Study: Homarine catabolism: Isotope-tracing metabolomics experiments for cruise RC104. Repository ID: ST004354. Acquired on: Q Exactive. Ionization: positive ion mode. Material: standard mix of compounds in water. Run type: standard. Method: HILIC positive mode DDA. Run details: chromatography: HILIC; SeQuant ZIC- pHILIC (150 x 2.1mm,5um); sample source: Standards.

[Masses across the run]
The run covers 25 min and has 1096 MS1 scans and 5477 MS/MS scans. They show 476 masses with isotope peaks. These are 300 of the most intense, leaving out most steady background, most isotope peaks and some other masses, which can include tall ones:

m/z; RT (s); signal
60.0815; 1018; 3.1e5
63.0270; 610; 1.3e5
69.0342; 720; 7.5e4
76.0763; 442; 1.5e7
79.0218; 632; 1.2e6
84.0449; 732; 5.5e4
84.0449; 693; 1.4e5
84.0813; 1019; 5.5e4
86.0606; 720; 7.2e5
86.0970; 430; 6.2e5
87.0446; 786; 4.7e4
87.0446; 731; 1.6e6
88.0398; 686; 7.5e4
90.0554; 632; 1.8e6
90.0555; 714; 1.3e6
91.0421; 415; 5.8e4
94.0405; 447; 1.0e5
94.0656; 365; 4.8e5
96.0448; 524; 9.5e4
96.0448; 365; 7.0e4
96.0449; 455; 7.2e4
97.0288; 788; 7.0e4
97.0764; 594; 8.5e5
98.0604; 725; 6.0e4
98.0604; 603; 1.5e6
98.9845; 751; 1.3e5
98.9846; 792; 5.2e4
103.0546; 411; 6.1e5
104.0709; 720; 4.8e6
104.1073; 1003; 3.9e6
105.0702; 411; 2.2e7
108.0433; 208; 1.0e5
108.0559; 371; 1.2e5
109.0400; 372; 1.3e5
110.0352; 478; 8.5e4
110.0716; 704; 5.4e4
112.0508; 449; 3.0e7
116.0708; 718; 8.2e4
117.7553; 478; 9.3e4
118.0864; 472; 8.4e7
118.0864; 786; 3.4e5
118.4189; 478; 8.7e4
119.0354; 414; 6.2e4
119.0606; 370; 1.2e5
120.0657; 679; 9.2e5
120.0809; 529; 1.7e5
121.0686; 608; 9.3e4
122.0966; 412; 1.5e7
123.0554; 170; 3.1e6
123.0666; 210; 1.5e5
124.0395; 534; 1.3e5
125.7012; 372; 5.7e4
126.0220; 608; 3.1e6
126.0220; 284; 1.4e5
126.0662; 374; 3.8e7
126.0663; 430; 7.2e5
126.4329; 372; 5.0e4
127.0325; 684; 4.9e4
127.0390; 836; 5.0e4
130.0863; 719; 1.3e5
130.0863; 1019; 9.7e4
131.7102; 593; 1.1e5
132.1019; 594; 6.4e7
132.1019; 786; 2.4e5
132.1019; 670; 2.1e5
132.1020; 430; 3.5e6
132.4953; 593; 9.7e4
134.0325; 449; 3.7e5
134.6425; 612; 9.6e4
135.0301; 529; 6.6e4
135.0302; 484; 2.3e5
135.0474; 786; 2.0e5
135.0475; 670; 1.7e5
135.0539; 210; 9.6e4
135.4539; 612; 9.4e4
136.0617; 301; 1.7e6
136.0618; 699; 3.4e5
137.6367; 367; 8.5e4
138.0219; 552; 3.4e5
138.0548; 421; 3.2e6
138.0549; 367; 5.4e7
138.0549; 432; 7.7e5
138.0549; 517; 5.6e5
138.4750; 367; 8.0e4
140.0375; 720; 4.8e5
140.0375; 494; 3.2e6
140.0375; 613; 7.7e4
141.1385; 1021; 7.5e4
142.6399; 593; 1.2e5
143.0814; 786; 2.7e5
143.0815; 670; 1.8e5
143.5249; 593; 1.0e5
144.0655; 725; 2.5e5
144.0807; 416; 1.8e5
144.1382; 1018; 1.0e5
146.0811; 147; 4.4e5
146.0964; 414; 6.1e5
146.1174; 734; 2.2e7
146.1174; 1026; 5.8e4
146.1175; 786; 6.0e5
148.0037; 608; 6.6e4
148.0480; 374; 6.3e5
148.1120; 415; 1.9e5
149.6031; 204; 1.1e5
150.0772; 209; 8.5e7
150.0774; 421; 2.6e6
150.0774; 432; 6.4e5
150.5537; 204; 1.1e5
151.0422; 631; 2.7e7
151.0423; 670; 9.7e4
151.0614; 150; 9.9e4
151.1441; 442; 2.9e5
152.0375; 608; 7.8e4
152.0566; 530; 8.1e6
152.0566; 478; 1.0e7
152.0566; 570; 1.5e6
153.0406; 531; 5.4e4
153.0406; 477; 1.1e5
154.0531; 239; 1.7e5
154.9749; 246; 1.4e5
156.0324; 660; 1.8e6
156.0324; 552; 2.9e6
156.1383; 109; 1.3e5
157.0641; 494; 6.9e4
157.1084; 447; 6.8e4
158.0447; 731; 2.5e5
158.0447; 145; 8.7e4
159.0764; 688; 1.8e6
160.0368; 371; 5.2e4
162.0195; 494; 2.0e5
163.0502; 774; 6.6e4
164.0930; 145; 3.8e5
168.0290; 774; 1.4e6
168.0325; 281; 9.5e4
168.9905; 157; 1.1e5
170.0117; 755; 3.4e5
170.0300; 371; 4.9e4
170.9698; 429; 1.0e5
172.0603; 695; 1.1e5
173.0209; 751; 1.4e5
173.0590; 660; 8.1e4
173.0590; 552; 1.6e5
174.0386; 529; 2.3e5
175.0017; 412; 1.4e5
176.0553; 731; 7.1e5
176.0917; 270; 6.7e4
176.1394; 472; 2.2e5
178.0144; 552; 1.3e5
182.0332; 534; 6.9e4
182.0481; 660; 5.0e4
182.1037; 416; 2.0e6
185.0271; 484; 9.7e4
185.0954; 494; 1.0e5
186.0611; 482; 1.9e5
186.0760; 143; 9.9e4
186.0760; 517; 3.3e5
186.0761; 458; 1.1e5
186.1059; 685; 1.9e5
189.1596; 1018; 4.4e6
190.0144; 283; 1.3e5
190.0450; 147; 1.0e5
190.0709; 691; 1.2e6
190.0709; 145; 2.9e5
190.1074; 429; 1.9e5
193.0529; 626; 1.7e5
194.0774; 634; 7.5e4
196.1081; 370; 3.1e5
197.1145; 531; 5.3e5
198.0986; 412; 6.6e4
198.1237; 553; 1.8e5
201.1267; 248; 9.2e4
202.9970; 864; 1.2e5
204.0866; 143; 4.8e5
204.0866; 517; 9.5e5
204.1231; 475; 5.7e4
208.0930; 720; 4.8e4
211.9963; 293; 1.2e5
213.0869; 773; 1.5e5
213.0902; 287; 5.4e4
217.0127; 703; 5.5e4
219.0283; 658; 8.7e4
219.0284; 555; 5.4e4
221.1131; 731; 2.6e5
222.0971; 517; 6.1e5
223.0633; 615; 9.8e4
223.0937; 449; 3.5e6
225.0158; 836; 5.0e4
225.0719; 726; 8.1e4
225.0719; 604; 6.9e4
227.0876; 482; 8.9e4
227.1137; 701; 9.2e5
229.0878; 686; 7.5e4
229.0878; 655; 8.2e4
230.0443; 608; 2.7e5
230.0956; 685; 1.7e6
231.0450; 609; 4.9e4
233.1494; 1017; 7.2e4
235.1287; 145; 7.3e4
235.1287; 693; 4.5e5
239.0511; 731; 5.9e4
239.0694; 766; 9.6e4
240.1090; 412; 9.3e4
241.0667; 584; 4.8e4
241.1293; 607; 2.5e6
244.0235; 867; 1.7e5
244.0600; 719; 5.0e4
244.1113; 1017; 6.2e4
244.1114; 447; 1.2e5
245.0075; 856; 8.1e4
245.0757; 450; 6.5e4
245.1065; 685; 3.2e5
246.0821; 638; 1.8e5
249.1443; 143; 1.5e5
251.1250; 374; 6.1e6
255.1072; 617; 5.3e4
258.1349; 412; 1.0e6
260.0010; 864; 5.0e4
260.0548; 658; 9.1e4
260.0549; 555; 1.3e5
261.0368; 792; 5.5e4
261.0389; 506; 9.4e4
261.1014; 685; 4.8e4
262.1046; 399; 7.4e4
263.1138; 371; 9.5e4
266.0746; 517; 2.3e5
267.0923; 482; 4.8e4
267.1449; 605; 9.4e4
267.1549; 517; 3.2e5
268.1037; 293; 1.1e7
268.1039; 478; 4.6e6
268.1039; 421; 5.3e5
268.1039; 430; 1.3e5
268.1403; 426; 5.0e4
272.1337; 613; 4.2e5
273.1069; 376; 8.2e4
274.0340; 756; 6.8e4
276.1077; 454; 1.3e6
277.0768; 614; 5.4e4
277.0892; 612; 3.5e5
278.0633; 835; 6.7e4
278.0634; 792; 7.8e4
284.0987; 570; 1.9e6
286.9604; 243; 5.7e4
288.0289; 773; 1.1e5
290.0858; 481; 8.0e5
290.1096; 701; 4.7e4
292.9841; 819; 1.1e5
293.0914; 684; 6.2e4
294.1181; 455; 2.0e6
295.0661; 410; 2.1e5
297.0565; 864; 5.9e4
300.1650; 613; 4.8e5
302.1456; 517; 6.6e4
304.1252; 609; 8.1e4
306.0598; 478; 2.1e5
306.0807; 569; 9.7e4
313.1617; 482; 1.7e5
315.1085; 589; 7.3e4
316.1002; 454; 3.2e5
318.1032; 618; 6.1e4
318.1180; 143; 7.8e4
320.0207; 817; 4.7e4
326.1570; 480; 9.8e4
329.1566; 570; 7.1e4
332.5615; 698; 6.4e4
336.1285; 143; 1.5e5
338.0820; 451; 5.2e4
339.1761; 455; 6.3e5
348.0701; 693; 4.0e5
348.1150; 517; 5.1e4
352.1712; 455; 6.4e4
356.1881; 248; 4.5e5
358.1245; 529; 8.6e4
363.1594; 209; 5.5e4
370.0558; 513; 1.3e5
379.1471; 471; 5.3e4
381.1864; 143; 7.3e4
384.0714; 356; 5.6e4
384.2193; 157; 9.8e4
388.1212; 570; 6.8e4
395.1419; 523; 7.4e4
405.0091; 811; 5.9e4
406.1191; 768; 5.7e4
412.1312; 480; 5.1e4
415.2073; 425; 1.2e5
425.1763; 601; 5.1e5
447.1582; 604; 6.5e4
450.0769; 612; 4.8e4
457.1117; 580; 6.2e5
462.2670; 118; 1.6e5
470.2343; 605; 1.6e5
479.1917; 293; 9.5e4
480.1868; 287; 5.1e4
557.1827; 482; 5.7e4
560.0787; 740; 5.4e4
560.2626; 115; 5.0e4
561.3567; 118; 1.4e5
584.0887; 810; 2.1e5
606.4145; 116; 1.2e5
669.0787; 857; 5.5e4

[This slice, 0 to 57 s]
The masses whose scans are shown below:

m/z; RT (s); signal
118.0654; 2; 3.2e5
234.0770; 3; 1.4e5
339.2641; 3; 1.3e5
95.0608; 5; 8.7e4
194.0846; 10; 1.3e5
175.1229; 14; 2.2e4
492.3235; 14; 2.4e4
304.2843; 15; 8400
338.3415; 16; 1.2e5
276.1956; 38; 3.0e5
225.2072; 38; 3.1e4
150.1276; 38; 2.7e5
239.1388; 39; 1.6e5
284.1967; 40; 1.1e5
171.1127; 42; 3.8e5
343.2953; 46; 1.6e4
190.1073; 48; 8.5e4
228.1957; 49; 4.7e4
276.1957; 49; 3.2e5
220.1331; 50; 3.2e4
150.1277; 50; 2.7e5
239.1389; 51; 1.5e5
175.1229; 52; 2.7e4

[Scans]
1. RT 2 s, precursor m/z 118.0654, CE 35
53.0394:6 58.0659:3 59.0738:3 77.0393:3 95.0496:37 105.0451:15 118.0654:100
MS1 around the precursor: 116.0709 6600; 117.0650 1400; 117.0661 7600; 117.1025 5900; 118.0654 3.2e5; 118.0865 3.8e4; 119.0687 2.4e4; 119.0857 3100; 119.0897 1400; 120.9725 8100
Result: Tentative composition C8H8N+.

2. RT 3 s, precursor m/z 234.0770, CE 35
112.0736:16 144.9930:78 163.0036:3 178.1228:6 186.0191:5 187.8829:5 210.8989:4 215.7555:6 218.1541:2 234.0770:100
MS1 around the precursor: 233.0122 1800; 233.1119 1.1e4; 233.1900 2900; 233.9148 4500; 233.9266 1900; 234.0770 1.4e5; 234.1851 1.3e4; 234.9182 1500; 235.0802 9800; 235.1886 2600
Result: Tentatively C[N+](C)(CCO)CCCS(=O)(=O)[O-] (C7H17NO4S, [M+Na]+). Class: Organic sulfonic acids and derivatives.
Peak formulas, by exact mass:
234.0770: precursor
163.0036: C3H8NaO4S+ (C4H9N lost)
144.9930: C3H6NaO3S+ (C4H11NO lost)
112.0736: C4H11NNaO+
Ranked candidates for C7H17NO4S [M+Na]+:
C[N+](C)(CCO)CCCS(=O)(=O)[O-], p=0.54
other, p=0.46

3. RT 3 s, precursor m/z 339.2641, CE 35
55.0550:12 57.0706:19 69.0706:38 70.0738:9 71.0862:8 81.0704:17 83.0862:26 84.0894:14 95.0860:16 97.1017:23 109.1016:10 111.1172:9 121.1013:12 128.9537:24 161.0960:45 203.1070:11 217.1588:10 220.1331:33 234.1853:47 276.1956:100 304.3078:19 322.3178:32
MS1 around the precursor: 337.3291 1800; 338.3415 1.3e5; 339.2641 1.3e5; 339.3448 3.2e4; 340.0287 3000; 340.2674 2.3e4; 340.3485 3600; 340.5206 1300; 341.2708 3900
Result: Low-mass fragments fit 161.0960 C11H13O+, 121.1013 C9H13+, 111.1172 C8H15+, 109.1016 C8H13+, 97.1017 C7H13+, 95.0860 C7H11+, 83.0862 C6H11+, 81.0704 C6H9+.

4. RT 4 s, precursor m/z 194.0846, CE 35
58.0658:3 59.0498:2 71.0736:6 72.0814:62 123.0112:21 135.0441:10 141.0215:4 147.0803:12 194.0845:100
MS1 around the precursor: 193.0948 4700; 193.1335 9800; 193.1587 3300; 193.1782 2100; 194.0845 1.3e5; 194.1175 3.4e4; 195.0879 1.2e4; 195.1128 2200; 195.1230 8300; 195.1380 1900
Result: Tentative composition C7H16NO3S+.
Peak formulas, by exact mass:
194.0845: precursor
123.0112: C3H7O3S+ (C4H9N lost)
72.0814: C4H10N+
58.0658: C3H8N+

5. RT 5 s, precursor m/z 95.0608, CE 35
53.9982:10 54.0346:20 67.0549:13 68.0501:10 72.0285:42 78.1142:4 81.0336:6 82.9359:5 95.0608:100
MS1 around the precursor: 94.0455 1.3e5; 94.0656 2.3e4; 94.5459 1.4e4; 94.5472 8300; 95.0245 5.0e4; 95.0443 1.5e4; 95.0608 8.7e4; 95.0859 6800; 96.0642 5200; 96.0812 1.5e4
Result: Mass differences fit HCN to 68.0501. Low-mass fragments fit 68.0501 C4H6N+.

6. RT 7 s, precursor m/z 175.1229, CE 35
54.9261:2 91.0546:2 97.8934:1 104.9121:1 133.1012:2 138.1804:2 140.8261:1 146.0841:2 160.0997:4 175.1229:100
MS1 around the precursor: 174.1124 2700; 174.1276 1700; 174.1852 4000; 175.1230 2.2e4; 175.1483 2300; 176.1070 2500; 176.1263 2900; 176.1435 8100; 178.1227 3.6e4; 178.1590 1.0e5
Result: Tentative composition C11H15N2+.
Peak formulas, by exact mass:
175.1229: precursor
160.0997: C10H12N2+•
146.0841: C9H10N2+•
133.1012: C10H13+ (CH2N2 lost)
91.0546: C7H7+ (C4H8N2 lost)
Ranked candidates for C11H14N2 [M+H]+:
3-ethyl-1-methylindol-2-amine, CCc1c(N)n(C)c2ccccc12, p=0.22
4-ethyl-2,5-dimethyl-1H-benzimidazole, CCc1c(C)ccc2[nH]c(C)nc12, p=0.04
other, p=0.74

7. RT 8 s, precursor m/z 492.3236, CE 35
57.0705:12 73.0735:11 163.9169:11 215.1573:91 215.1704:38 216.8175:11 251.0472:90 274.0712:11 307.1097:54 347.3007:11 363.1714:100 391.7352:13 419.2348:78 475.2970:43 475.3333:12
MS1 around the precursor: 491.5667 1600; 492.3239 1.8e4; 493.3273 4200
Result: Likely formula C28H43O4P ([M+NH4]+, ion C28H47NO4P+). Class: Organic phosphoric acids and derivatives.
Peak formulas, by exact mass:
475.2970: C28H44O4P+ (NH3 lost)
419.2348: C24H36O4P+ (C4H11N lost)
307.1097: C16H20O4P+
251.0472: C12H12O4P+
57.0705: C4H9+
Ranked candidates for C28H43O4P [M+NH4]+:
bis(2,4-ditert-butylphenyl) hydrogen phosphate, CC(C)(C)c1ccc(OP(=O)(O)Oc2ccc(C(C)(C)C)cc2C(C)(C)C)c(C(C)(C)C)c1, p=0.36
bis(2,6-ditert-butylphenyl) hydrogen phosphate, CC(C)(C)c1cccc(C(C)(C)C)c1OP(=O)(O)Oc1c(C(C)(C)C)cccc1C(C)(C)C, p=0.03
CC(C)(C)CC(C)(C)c1ccc(OP(=O)(O)Oc2ccc(C(C)(C)CC(C)(C)C)cc2)cc1, p=0.03
other, p=0.58

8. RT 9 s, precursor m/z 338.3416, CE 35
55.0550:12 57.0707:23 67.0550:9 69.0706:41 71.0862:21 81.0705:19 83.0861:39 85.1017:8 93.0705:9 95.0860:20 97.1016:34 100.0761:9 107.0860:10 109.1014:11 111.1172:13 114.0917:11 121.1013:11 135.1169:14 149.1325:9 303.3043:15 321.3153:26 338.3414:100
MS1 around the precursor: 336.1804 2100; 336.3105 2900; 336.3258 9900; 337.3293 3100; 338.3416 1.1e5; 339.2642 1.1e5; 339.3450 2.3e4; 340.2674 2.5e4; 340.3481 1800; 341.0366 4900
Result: Likely formula C22H43NO ([M+H]+, ion C22H44NO+). Class: Fatty Acyls.
Peak formulas, by exact mass:
338.3414: precursor
321.3153: C22H41O+ (NH3 lost)
149.1325: C11H17+
135.1169: C10H15+
121.1013: C9H13+
114.0917: C6H12NO+
111.1172: C8H15+
109.1014: C8H13+
107.0860: C8H11+
100.0761: C5H10NO+
97.1016: C7H13+
95.0860: C7H11+
93.0705: C7H9+
85.1017: C6H13+
83.0861: C6H11+
81.0705: C6H9+
71.0862: C5H11+
69.0706: C5H9+
67.0550: C5H7+
57.0707: C4H9+
55.0550: C4H7+

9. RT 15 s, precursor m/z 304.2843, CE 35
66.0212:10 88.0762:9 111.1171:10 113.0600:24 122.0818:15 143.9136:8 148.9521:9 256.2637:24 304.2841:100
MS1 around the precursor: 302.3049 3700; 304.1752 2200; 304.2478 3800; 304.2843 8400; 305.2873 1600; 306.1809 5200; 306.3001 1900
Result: Tentative composition C17H38NO3+. This spectrum alone may not be enough to confirm it.
Peak formulas, by exact mass:
304.2841: precursor
256.2637: C16H34NO+ (CH4O2 lost)
122.0818: C4H12NO3+
113.0600: C6H9O2+
111.1171: C8H15+
88.0762: C4H10NO+

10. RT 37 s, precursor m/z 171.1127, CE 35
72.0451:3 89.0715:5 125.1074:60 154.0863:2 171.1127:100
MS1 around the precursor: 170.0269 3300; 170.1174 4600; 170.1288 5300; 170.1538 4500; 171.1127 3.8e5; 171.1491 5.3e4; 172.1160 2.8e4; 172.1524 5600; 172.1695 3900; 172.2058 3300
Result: Likely formula C8H14N2O2 ([M+H]+, ion C8H15N2O2+). Class: Carboxylic acids and derivatives.
Peak formulas, by exact mass:
171.1127: precursor
125.1074: C7H13N2+ (CH2O2 lost)
89.0715: C3H9N2O+ (C5H6O lost)
72.0451: C3H6NO+ (C5H9NO lost)

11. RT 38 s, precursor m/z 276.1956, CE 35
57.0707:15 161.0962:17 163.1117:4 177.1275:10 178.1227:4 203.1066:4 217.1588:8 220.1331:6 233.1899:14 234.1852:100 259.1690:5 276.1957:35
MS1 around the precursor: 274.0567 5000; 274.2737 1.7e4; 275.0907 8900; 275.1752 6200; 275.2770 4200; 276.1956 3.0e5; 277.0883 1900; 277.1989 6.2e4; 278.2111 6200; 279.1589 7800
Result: Ion formula C17H26NO2+; adduct and structure open.
Peak formulas, by exact mass:
276.1957: precursor
259.1690: C17H23O2+ (NH3 lost)
234.1852: C15H24NO+ (C2H2O lost)
233.1899: C16H25O+ (HNCO lost)
220.1331: C13H18NO2+ (C4H8 lost)
217.1588: C15H21O+ (C2H5NO lost)
203.1066: C13H15O2+ (C4H11N lost)
177.1275: C12H17O+ (C5H9NO lost)
161.0962: C11H13O+
57.0707: C4H9+
Ranked candidates for C17H25NO2 [M+H]+:
CC(C)(C)c1cc(C2CC(=O)N2)cc(C(C)(C)C)c1O (in silico), p=0.10
3-(3,5-ditert-butyl-2-hydroxyphenyl)prop-2-enamide, CC(C)(C)c1cc(C=CC(N)=O)c(O)c(C(C)(C)C)c1, p=0.03
other, p=0.87

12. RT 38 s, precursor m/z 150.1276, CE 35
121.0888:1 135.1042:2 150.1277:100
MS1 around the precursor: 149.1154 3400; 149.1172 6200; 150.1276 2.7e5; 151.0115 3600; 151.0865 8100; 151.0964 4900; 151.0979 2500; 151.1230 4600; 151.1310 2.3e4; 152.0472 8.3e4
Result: Ion formula C10H16N+; adduct and structure open.
Peak formulas, by exact mass:
150.1277: precursor
135.1042: C9H13N+•
121.0888: C8H11N+•

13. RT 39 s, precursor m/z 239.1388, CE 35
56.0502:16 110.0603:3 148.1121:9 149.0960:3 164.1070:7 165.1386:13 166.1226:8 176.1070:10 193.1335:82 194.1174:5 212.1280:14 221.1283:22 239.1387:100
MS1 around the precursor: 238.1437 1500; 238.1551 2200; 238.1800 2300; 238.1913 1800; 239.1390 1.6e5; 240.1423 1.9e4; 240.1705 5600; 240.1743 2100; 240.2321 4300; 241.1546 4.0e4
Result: Ion formula C12H19N2O3+; adduct and structure open. Class: Carboxylic acids and derivatives.
Peak formulas, by exact mass:
239.1387: precursor
221.1283: C12H17N2O2+ (H2O lost)
212.1280: C11H18NO3+ (HCN lost)
194.1174: C11H16NO2+ (CH3NO lost)
193.1335: C11H17N2O+ (CH2O2 lost)
176.1070: C11H14NO+ (CH5NO2 lost)
166.1226: C10H16NO+ (C2H3NO2 lost)
165.1386: C10H17N2+ (C2H2O3 lost)
164.1070: C10H14NO+ (C2H5NO2 lost)
148.1121: C10H14N+ (C2H5NO3 lost)
56.0502: C3H6N+

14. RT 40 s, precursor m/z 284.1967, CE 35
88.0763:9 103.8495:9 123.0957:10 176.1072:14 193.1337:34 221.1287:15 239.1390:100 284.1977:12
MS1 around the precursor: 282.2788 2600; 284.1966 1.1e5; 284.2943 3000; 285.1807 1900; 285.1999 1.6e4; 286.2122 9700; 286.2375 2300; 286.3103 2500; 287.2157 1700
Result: Tentative composition C14H26N3O3+.
Peak formulas, by exact mass:
284.1977: precursor
239.1390: C12H19N2O3+ (C2H7N lost)
221.1287: C12H17N2O2+
193.1337: C11H17N2O+ (C3H9NO2 lost)
176.1072: C11H14NO+
88.0763: C4H10NO+

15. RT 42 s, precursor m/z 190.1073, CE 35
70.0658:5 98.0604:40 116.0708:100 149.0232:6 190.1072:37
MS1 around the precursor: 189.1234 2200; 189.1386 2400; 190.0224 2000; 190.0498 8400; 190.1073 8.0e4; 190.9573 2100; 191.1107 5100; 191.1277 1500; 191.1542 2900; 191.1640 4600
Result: Ion formula C8H16NO4+; adduct and structure open. Class: Carboxylic acids and derivatives.
Peak formulas, by exact mass:
190.1072: precursor
116.0708: C5H10NO2+ (C3H6O2 lost)
98.0604: C5H8NO+ (C3H8O3 lost)
70.0658: C4H8N+

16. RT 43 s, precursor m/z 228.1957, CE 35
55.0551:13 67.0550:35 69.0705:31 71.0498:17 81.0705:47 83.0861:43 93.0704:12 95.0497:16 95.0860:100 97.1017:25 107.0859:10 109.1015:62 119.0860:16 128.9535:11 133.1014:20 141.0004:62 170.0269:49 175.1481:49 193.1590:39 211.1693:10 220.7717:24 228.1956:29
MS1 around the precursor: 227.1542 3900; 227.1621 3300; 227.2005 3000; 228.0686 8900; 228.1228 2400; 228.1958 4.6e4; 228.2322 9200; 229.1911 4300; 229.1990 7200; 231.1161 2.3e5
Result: Ion formula C13H26NO2+; adduct and structure open.
Peak formulas, by exact mass:
228.1956: precursor
211.1693: C13H23O2+ (NH3 lost)
193.1590: C13H21O+ (H2O + NH3 lost)
175.1481: C13H19+ (2 H2O + NH3 lost)
133.1014: C10H13+
119.0860: C9H11+
109.1015: C8H13+
107.0859: C8H11+
97.1017: C7H13+
95.0860: C7H11+
95.0497: C6H7O+
93.0704: C7H9+
83.0861: C6H11+
81.0705: C6H9+
71.0498: C4H7O+
69.0705: C5H9+
67.0550: C5H7+
55.0551: C4H7+

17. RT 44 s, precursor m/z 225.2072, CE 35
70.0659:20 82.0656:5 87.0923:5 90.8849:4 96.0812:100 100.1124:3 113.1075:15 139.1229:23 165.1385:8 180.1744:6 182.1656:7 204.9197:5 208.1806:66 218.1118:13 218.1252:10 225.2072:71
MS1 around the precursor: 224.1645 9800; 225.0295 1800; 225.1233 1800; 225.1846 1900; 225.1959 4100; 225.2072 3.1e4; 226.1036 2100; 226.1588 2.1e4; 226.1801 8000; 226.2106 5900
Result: Likely formula C12H24N4 ([M+H]+, ion C12H25N4+).
Peak formulas, by exact mass:
225.2072: precursor
208.1806: C12H22N3+ (NH3 lost)
182.1656: C10H20N3+ (C2H5N lost)
165.1385: C10H17N2+ (C2H8N2 lost)
139.1229: C8H15N2+ (C4H10N2 lost)
113.1075: C6H13N2+
96.0812: C6H10N+
87.0923: C4H11N2+
82.0656: C5H8N+
70.0659: C4H8N+
Ranked candidates for C12H24N4 [M+H]+:
CC1CC2NC(C)NC3NC(C)CC(N1)C23, p=0.14
5,12-dimethyl-1,4,8,11-tetrazacyclotetradeca-4,11-diene, CC1=NCCNCCC(C)=NCCNCC1, p=0.10
CC1CC2NC(C)CC3NC(C)CC(N1)N32, p=0.04
other, p=0.72

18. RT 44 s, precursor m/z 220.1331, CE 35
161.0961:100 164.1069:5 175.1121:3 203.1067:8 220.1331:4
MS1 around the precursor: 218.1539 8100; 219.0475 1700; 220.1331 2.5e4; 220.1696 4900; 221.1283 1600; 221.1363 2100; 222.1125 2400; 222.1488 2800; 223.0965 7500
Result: Ion formula C13H18NO2+; adduct and structure open.
Peak formulas, by exact mass:
220.1331: precursor
203.1067: C13H15O2+ (NH3 lost)
164.1069: C10H14NO+ (C3H4O lost)
161.0961: C11H13O+ (C2H5NO lost)

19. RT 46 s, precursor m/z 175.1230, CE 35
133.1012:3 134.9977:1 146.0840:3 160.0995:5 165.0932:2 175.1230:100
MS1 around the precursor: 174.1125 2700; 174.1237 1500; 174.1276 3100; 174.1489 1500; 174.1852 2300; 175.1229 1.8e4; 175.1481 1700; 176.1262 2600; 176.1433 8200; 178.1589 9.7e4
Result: Ion formula C11H15N2+; adduct and structure open.
Peak formulas, by exact mass:
175.1230: precursor
160.0995: C10H12N2+•
146.0840: C9H10N2+•
133.1012: C10H13+ (CH2N2 lost)

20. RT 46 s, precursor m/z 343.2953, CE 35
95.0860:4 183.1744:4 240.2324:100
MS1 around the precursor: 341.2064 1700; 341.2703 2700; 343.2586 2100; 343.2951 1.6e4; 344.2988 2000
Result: Lauramidopropyl betaine, C19H39N2O3, [M]+, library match (level 2). SMILES OC(=O)C[N+](C)(C)CCCNC(=O)CCCCCCCCCCC Branching and double-bond position are not determined by this spectrum. Compound class: Carboxylic acids and derivatives.
Peak formulas, by exact mass:
240.2324: C15H30NO+
95.0860: C7H11+

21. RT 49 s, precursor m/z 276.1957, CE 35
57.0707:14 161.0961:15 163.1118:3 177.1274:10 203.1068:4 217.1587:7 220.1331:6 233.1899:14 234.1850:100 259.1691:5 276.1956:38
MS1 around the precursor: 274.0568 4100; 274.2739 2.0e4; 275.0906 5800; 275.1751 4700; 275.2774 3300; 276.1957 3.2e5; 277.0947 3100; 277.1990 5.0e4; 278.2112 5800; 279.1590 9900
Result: Ion formula C17H26NO2+; adduct and structure open.
Peak formulas, by exact mass:
276.1956: precursor
259.1691: C17H23O2+ (NH3 lost)
234.1850: C15H24NO+ (C2H2O lost)
233.1899: C16H25O+ (HNCO lost)
220.1331: C13H18NO2+ (C4H8 lost)
217.1587: C15H21O+ (C2H5NO lost)
203.1068: C13H15O2+ (C4H11N lost)
177.1274: C12H17O+ (C5H9NO lost)
161.0961: C11H13O+
57.0707: C4H9+
Ranked candidates for C17H25NO2 [M+H]+:
CC(C)(C)c1cc(C2CC(=O)N2)cc(C(C)(C)C)c1O (in silico), p=0.10
3-(3,5-ditert-butyl-2-hydroxyphenyl)prop-2-enamide, CC(C)(C)c1cc(C=CC(N)=O)c(O)c(C(C)(C)C)c1, p=0.03
other, p=0.87

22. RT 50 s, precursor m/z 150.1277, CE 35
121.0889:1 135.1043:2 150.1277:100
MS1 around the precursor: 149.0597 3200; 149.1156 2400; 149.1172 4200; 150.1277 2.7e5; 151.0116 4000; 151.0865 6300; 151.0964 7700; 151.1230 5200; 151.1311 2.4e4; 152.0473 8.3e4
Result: Ion formula C10H16N+; adduct and structure open.
Peak formulas, by exact mass:
150.1277: precursor
135.1043: C9H13N+•
121.0889: C8H11N+•

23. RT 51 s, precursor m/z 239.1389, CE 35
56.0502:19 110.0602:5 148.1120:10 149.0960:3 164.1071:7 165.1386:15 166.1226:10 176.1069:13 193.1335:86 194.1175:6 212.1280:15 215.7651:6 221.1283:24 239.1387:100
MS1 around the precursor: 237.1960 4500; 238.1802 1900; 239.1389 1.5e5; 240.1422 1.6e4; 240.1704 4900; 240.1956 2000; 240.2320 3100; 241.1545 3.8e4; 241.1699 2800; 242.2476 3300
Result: Ion formula C12H19N2O3+; adduct and structure open. Class: Carboxylic acids and derivatives.
Peak formulas, by exact mass:
239.1387: precursor
221.1283: C12H17N2O2+ (H2O lost)
212.1280: C11H18NO3+ (HCN lost)
194.1175: C11H16NO2+ (CH3NO lost)
193.1335: C11H17N2O+ (CH2O2 lost)
176.1069: C11H14NO+ (CH5NO2 lost)
166.1226: C10H16NO+ (C2H3NO2 lost)
165.1386: C10H17N2+ (C2H2O3 lost)
164.1071: C10H14NO+ (C2H5NO2 lost)
148.1120: C10H14N+ (C2H5NO3 lost)
110.0602: C6H8NO+
56.0502: C3H6N+

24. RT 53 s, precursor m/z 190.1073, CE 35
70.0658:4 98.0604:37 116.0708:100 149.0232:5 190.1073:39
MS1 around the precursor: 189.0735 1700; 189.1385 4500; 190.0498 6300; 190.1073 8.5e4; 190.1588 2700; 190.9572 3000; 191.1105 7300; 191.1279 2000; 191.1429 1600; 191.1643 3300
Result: Ion formula C8H16NO4+; adduct and structure open. Class: Carboxylic acids and derivatives.
Peak formulas, by exact mass:
190.1073: precursor
116.0708: C5H10NO2+ (C3H6O2 lost)
98.0604: C5H8NO+ (C3H8O3 lost)
70.0658: C4H8N+

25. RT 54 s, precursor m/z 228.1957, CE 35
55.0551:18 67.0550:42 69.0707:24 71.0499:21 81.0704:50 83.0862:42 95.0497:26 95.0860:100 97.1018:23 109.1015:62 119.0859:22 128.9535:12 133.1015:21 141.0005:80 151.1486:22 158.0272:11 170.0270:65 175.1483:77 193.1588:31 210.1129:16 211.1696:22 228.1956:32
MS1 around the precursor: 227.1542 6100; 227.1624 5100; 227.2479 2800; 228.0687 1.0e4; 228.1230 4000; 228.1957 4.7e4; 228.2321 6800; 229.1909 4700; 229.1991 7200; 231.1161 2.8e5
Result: Ion formula C13H26NO2+; adduct and structure open.
Peak formulas, by exact mass:
228.1956: precursor
211.1696: C13H23O2+ (NH3 lost)
193.1588: C13H21O+ (H2O + NH3 lost)
175.1483: C13H19+ (2 H2O + NH3 lost)
151.1486: C11H19+ (C2H7NO2 lost)
133.1015: C10H13+
119.0859: C9H11+
109.1015: C8H13+
97.1018: C7H13+
95.0860: C7H11+
95.0497: C6H7O+
83.0862: C6H11+
81.0704: C6H9+
71.0499: C4H7O+
69.0707: C5H9+
67.0550: C5H7+
55.0551: C4H7+

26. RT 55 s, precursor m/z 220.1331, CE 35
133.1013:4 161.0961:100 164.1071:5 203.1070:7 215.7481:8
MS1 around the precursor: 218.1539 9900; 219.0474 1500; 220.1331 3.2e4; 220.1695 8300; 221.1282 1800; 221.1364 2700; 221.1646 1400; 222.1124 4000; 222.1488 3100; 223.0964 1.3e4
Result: Ion formula C13H18NO2+; adduct and structure open.
Peak formulas, by exact mass:
203.1070: C13H15O2+ (NH3 lost)
164.1071: C10H14NO+ (C3H4O lost)
161.0961: C11H13O+ (C2H5NO lost)

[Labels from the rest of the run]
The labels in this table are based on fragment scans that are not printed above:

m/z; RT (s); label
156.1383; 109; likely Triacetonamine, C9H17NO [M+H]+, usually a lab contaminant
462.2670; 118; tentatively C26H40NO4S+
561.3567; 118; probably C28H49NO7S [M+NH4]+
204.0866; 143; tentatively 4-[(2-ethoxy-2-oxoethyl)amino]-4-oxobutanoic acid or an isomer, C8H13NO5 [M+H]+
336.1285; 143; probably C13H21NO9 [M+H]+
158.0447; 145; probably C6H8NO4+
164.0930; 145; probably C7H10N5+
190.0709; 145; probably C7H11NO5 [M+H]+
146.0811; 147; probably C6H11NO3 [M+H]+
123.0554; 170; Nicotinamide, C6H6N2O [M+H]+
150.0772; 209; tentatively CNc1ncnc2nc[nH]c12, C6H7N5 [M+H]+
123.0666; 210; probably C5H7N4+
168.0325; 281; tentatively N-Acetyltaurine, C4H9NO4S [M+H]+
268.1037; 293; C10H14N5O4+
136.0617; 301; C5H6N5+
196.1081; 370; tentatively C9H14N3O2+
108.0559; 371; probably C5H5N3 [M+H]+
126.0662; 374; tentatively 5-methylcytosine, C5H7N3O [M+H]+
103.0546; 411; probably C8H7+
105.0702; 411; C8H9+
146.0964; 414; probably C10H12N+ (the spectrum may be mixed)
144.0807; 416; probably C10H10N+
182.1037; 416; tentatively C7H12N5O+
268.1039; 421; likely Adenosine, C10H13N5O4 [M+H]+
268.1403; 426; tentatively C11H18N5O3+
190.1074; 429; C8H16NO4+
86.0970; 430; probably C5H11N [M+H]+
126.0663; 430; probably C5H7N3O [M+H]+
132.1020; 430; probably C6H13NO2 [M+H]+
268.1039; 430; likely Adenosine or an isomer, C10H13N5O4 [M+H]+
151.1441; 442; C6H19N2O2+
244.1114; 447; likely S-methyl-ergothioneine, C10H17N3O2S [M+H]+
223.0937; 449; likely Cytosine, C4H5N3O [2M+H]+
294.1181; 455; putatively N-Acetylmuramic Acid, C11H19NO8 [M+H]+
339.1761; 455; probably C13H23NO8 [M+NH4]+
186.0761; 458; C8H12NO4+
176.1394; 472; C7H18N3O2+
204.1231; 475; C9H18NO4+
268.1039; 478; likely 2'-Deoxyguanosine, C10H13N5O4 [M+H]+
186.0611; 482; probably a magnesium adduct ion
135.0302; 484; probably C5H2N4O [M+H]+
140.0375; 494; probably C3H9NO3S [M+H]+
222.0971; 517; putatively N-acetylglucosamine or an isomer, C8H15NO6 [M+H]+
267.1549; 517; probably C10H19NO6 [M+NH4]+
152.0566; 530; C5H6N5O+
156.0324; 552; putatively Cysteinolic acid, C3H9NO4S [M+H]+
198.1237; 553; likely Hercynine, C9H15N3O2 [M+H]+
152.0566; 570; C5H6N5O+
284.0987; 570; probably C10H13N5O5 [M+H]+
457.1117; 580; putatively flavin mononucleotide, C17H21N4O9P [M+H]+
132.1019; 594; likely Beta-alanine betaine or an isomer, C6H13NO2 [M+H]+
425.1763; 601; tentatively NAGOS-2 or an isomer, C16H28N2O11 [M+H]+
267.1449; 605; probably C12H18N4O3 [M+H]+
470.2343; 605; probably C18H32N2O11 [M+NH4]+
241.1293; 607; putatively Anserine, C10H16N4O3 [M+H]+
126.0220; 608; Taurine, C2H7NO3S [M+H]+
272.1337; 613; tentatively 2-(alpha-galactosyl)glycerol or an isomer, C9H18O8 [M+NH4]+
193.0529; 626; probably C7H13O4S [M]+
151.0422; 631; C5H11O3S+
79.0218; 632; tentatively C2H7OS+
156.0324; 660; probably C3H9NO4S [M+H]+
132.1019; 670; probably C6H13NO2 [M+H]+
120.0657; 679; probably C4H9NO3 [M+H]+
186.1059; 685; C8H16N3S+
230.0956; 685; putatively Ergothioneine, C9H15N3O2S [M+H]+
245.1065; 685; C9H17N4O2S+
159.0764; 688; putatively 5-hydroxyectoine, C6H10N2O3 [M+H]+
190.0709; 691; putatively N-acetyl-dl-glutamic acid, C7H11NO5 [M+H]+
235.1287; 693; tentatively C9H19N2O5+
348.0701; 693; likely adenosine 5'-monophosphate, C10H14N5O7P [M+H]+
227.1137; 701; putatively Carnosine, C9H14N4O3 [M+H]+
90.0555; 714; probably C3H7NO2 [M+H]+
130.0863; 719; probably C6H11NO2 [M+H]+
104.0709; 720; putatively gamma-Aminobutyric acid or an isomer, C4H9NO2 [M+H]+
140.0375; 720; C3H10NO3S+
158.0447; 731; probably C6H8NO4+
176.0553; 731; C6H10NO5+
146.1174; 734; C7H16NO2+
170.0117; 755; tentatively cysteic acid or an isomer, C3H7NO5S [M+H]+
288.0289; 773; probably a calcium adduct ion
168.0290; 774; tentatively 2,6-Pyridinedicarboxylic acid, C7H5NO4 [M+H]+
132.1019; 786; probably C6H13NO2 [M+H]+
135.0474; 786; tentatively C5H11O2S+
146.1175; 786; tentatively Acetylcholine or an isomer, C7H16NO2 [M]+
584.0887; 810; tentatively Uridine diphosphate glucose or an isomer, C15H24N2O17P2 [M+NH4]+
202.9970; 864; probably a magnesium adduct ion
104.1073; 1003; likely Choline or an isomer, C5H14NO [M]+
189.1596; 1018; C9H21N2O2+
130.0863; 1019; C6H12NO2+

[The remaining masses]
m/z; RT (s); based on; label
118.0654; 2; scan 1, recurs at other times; tentatively C8H8N+ (perhaps background, or a peak's tail)
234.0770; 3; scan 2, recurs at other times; tentatively C[N+](C)(CCO)CCCS(=O)(=O)[O-], C7H17NO4S [M+Na]+, usually a lab contaminant (perhaps background, or a peak's tail)
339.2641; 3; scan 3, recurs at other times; unlabelled (perhaps background, or a peak's tail)
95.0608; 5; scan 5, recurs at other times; unlabelled (perhaps background, or a peak's tail)
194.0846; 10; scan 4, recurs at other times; tentatively C7H16NO3S+ (perhaps background, or a peak's tail)
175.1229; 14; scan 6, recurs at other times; tentatively C11H15N2+ (perhaps background, or a peak's tail)
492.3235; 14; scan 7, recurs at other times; probably C28H43O4P [M+NH4]+ (perhaps background, or a peak's tail)
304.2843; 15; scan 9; tentatively C17H38NO3+
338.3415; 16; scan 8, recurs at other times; probably C22H43NO [M+H]+ (perhaps background, or a peak's tail)
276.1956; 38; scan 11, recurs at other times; C17H26NO2+ (perhaps background, or a peak's tail)
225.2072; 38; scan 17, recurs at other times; probably C12H24N4 [M+H]+ (perhaps background, or a peak's tail)
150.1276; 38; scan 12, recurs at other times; C10H16N+ (perhaps background, or a peak's tail)
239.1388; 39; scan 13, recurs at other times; C12H19N2O3+ (perhaps background, or a peak's tail)
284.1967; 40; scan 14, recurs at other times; tentatively C14H26N3O3+ (perhaps background, or a peak's tail)
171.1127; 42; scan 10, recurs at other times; probably C8H14N2O2 [M+H]+ (perhaps background, or a peak's tail)
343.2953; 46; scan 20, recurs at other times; putatively Lauramidopropyl betaine or an isomer, C19H39N2O3 [M]+, usually a lab contaminant (perhaps background, or a peak's tail)
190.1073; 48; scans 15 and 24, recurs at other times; C8H16NO4+ (perhaps background, or a peak's tail)
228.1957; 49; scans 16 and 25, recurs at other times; C13H26NO2+ (perhaps background, or a peak's tail)
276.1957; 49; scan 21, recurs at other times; C17H26NO2+ (perhaps background, or a peak's tail)
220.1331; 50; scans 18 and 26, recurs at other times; C13H18NO2+ (perhaps background, or a peak's tail)
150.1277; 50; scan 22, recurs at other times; C10H16N+ (perhaps background, or a peak's tail)
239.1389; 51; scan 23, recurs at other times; C12H19N2O3+ (perhaps background, or a peak's tail)
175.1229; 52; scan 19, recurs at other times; C11H15N2+ (perhaps background, or a peak's tail)
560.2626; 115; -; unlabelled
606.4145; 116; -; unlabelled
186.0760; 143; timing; probably [M+H-H2O]+ of the molecule that gives 204.0866 (C8H13NO5)
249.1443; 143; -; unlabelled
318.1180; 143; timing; probably [M+H-H2O]+ of the molecule that gives 336.1285 (C13H21NO9)
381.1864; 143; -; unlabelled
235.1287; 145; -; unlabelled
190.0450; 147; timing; probably [M+2Na-H]+ of the molecule that gives 146.0811 (C6H11NO3)
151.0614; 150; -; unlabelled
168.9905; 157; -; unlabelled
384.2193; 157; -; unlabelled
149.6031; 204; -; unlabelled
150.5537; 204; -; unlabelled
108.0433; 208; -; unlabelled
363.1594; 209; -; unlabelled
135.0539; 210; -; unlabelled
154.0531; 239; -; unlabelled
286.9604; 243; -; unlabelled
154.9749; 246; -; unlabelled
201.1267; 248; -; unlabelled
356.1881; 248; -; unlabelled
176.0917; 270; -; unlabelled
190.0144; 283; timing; probably [M+Na]+ of the molecule that gives 168.0325 (tentatively N-Acetyltaurine)
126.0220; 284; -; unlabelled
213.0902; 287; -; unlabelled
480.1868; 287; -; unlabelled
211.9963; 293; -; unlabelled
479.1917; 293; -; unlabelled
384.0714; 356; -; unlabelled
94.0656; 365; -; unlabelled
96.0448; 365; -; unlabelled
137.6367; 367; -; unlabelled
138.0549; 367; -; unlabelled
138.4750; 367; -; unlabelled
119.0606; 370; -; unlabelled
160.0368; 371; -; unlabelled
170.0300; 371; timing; probably [M+2Na-H]+ of the molecule that gives 126.0662 (tentatively 5-methylcytosine)
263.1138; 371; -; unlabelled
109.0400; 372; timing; probably [M+H-NH3]+ of the molecule that gives 126.0662 (tentatively 5-methylcytosine)
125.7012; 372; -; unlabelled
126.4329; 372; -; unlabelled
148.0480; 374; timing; probably [M+Na]+ of the molecule that gives 126.0662 (tentatively 5-methylcytosine)
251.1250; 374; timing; probably [2M+H]+ of the molecule that gives 126.0662 (tentatively 5-methylcytosine)
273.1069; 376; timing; probably [2M+Na]+ of the molecule that gives 126.0662 (tentatively 5-methylcytosine)
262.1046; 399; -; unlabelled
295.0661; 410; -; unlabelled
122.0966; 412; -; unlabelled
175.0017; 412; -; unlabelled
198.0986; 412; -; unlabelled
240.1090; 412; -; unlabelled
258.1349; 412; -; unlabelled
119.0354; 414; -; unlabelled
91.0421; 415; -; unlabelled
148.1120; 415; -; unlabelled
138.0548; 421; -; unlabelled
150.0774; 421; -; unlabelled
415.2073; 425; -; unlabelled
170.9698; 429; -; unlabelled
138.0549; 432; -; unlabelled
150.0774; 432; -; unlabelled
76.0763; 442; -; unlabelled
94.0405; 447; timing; probably [M+H-H2O]+ of the molecule that gives 223.0937 (likely Cytosine)
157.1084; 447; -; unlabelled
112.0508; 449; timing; probably [M+H]+ of the molecule that gives 223.0937 (likely Cytosine)
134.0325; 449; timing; probably [M+Na]+ of the molecule that gives 223.0937 (likely Cytosine)
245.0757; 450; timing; probably [2M+Na]+ of the molecule that gives 223.0937 (likely Cytosine)
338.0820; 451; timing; probably [M+2Na-H]+ of the molecule that gives 294.1181 (putatively N-Acetylmuramic Acid)
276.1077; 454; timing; probably [M+H-H2O]+ of the molecule that gives 294.1181 (putatively N-Acetylmuramic Acid)
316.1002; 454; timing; probably [M+Na]+ of the molecule that gives 294.1181 (putatively N-Acetylmuramic Acid)
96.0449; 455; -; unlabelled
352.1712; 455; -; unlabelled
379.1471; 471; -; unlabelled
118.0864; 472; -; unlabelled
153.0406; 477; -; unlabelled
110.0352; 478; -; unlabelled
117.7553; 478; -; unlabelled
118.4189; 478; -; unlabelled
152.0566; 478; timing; probably [M+NH4]+ of the molecule that gives 135.0302 (C5H2N4O)
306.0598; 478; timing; probably [M+K]+ of the molecule that gives 268.1039 (likely 2'-Deoxyguanosine)
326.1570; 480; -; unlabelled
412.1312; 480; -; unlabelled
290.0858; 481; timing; probably [M+Na]+ of the molecule that gives 268.1039 (likely 2'-Deoxyguanosine)
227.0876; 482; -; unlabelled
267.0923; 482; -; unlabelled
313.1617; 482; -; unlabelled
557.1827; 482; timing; probably [2M+Na]+ of the molecule that gives 268.1039 (likely 2'-Deoxyguanosine)
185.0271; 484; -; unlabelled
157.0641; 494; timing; probably [M+NH4]+ of the molecule that gives 140.0375 (C3H9NO3S)
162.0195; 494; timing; probably [M+Na]+ of the molecule that gives 140.0375 (C3H9NO3S)
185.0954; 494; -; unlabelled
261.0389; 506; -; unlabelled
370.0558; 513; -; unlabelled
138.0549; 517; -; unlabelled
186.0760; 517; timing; probably [M+H-2H2O]+ of the molecule that gives 222.0971 (putatively N-acetylglucosamine or an isomer)
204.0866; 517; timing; probably [M+H-H2O]+ of the molecule that gives 222.0971 (putatively N-acetylglucosamine or an isomer)
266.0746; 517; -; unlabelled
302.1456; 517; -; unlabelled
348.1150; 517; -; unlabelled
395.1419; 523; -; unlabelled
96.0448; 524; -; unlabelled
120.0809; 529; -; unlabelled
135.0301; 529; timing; probably [M+H-NH3]+ of the molecule that gives 152.0566 (C5H5N5O)
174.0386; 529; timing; probably [M+Na]+ of the molecule that gives 152.0566 (C5H5N5O)
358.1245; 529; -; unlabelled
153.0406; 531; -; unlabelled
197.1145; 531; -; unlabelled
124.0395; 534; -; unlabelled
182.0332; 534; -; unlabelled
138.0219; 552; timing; probably [M+H-H2O]+ of the molecule that gives 156.0324 (putatively Cysteinolic acid)
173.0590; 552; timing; probably [M+NH4]+ of the molecule that gives 156.0324 (putatively Cysteinolic acid)
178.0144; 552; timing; probably [M+Na]+ of the molecule that gives 156.0324 (putatively Cysteinolic acid)
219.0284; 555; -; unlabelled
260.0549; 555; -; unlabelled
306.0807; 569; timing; probably [M+Na]+ of the molecule that gives 284.0987 (C10H13N5O5)
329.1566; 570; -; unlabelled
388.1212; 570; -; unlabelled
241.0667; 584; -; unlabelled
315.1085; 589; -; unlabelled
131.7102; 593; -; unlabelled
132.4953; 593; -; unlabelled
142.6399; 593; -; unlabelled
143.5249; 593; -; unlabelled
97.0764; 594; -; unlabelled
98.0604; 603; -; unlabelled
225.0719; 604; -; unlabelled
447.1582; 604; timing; probably [M+Na]+ of the molecule that gives 425.1763 (tentatively NAGOS-2 or an isomer)
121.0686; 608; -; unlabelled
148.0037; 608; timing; probably [M+Na]+ of the molecule that gives 126.0220 (Taurine)
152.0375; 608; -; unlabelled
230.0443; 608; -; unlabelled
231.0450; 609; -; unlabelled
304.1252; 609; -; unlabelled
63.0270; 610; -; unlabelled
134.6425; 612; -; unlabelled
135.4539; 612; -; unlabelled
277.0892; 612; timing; probably [M+Na]+ of the molecule that gives 272.1337 (tentatively 2-(alpha-galactosyl)glycerol or an isomer)
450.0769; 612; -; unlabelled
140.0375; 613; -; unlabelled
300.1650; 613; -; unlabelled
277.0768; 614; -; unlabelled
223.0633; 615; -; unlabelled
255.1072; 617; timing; probably [M+H]+ of the molecule that gives 272.1337 (tentatively 2-(alpha-galactosyl)glycerol or an isomer)
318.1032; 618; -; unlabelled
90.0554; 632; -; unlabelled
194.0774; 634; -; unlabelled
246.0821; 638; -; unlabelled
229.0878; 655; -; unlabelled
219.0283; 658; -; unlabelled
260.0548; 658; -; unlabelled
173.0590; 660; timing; probably [M+NH4]+ of the molecule that gives 156.0324 (C3H9NO4S)
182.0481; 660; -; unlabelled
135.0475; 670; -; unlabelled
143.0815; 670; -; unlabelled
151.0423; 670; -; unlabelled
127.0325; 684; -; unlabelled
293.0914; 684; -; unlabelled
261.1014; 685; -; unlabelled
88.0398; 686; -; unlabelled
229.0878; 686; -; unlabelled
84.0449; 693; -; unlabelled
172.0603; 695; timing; probably [M+H-H2O]+ of the molecule that gives 190.0709 (putatively N-acetyl-dl-glutamic acid)
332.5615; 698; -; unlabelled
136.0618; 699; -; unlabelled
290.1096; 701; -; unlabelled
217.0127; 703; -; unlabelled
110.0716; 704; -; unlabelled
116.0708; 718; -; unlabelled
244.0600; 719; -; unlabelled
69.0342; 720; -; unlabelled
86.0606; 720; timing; probably [M+H-H2O]+ of the molecule that gives 104.0709 (putatively gamma-Aminobutyric acid or an isomer)
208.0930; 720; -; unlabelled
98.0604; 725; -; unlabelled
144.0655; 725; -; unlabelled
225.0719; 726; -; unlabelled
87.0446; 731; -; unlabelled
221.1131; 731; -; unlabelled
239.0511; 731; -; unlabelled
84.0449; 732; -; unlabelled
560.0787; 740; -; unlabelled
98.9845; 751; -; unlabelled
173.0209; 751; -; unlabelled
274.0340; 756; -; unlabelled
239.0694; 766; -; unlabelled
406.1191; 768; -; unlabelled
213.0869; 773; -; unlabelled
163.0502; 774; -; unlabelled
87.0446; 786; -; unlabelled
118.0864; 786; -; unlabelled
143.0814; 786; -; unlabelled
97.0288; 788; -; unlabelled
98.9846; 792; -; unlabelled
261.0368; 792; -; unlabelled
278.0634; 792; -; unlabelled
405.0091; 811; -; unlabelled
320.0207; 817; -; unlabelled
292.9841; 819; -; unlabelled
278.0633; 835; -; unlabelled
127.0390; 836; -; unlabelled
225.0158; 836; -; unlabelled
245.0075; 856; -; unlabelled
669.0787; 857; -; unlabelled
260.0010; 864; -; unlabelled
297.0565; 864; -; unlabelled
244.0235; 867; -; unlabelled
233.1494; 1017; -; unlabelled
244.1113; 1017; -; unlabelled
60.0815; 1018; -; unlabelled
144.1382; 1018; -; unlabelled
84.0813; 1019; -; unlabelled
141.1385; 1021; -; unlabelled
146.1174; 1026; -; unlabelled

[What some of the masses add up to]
- At 143 s, 2 masses probably come from one molecule, tentatively 4-[(2-ethoxy-2-oxoethyl)amino]-4-oxobutanoic acid or an isomer (C8H13NO5): 204.0866 [M+H]+ and 186.0760 [M+H-H2O]+.
- At 143 s, 2 masses probably come from one molecule, C13H21NO9: 336.1285 [M+H]+ and 318.1180 [M+H-H2O]+.
- At 147 s, 2 masses probably come from one molecule, C6H11NO3: 146.0811 [M+H]+ and 190.0450 [M+2Na-H]+.
- At 281 s, 2 masses probably come from one molecule, tentatively N-Acetyltaurine (C4H9NO4S): 168.0325 [M+H]+ and 190.0144 [M+Na]+.
- At 374 s, 6 masses probably come from one molecule, tentatively 5-methylcytosine (C5H7N3O): 126.0662 [M+H]+, 148.0480 [M+Na]+, 170.0300 [M+2Na-H]+, 251.1250 [2M+H]+, 273.1069 [2M+Na]+ and 109.0400 [M+H-NH3]+.
- At 449 s, 5 masses probably come from one molecule, likely Cytosine (C4H5N3O): 223.0937 [2M+H]+, 112.0508 [M+H]+, 134.0325 [M+Na]+, 94.0405 [M+H-H2O]+ and 245.0757 [2M+Na]+.
- At 455 s, 4 masses probably come from one molecule, putatively N-Acetylmuramic Acid (C11H19NO8): 294.1181 [M+H]+, 316.1002 [M+Na]+, 276.1077 [M+H-H2O]+ and 338.0820 [M+2Na-H]+.
- At 478 s, 4 masses probably come from one molecule, likely 2'-Deoxyguanosine (C10H13N5O4): 268.1039 [M+H]+, 290.0858 [M+Na]+, 306.0598 [M+K]+ and 557.1827 [2M+Na]+.
- At 484 s, 2 masses probably come from one molecule, C5H2N4O: 135.0302 [M+H]+ and 152.0566 [M+NH4]+.
- At 494 s, 3 masses probably come from one molecule, C3H9NO3S: 140.0375 [M+H]+, 162.0195 [M+Na]+ and 157.0641 [M+NH4]+.
- At 517 s, 3 masses probably come from one molecule, putatively N-acetylglucosamine or an isomer (C8H15NO6): 222.0971 [M+H]+, 204.0866 [M+H-H2O]+ and 186.0760 [M+H-2H2O]+.
- At 530 s, 3 masses probably come from one molecule, C5H5N5O: 152.0566 [M+H]+, 174.0386 [M+Na]+ and 135.0301 [M+H-NH3]+.
- At 552 s, 4 masses probably come from one molecule, putatively Cysteinolic acid (C3H9NO4S): 156.0324 [M+H]+, 178.0144 [M+Na]+, 173.0590 [M+NH4]+ and 138.0219 [M+H-H2O]+.
- At 570 s, 2 masses probably come from one molecule, C10H13N5O5: 284.0987 [M+H]+ and 306.0807 [M+Na]+.
- At 601 s, 2 masses probably come from one molecule, tentatively NAGOS-2 or an isomer (C16H28N2O11): 425.1763 [M+H]+ and 447.1582 [M+Na]+.
- At 608 s, 2 masses probably come from one molecule, Taurine (C2H7NO3S): 126.0220 [M+H]+ and 148.0037 [M+Na]+.
- At 613 s, 3 masses probably come from one molecule, tentatively 2-(alpha-galactosyl)glycerol or an isomer (C9H18O8): 272.1337 [M+NH4]+, 255.1072 [M+H]+ and 277.0892 [M+Na]+.
- At 660 s, 2 masses probably come from one molecule, C3H9NO4S: 156.0324 [M+H]+ and 173.0590 [M+NH4]+.
- At 691 s, 2 masses probably come from one molecule, putatively N-acetyl-dl-glutamic acid (C7H11NO5): 190.0709 [M+H]+ and 172.0603 [M+H-H2O]+.
- At 720 s, 2 masses probably come from one molecule, putatively gamma-Aminobutyric acid or an isomer (C4H9NO2): 104.0709 [M+H]+ and 86.0606 [M+H-H2O]+.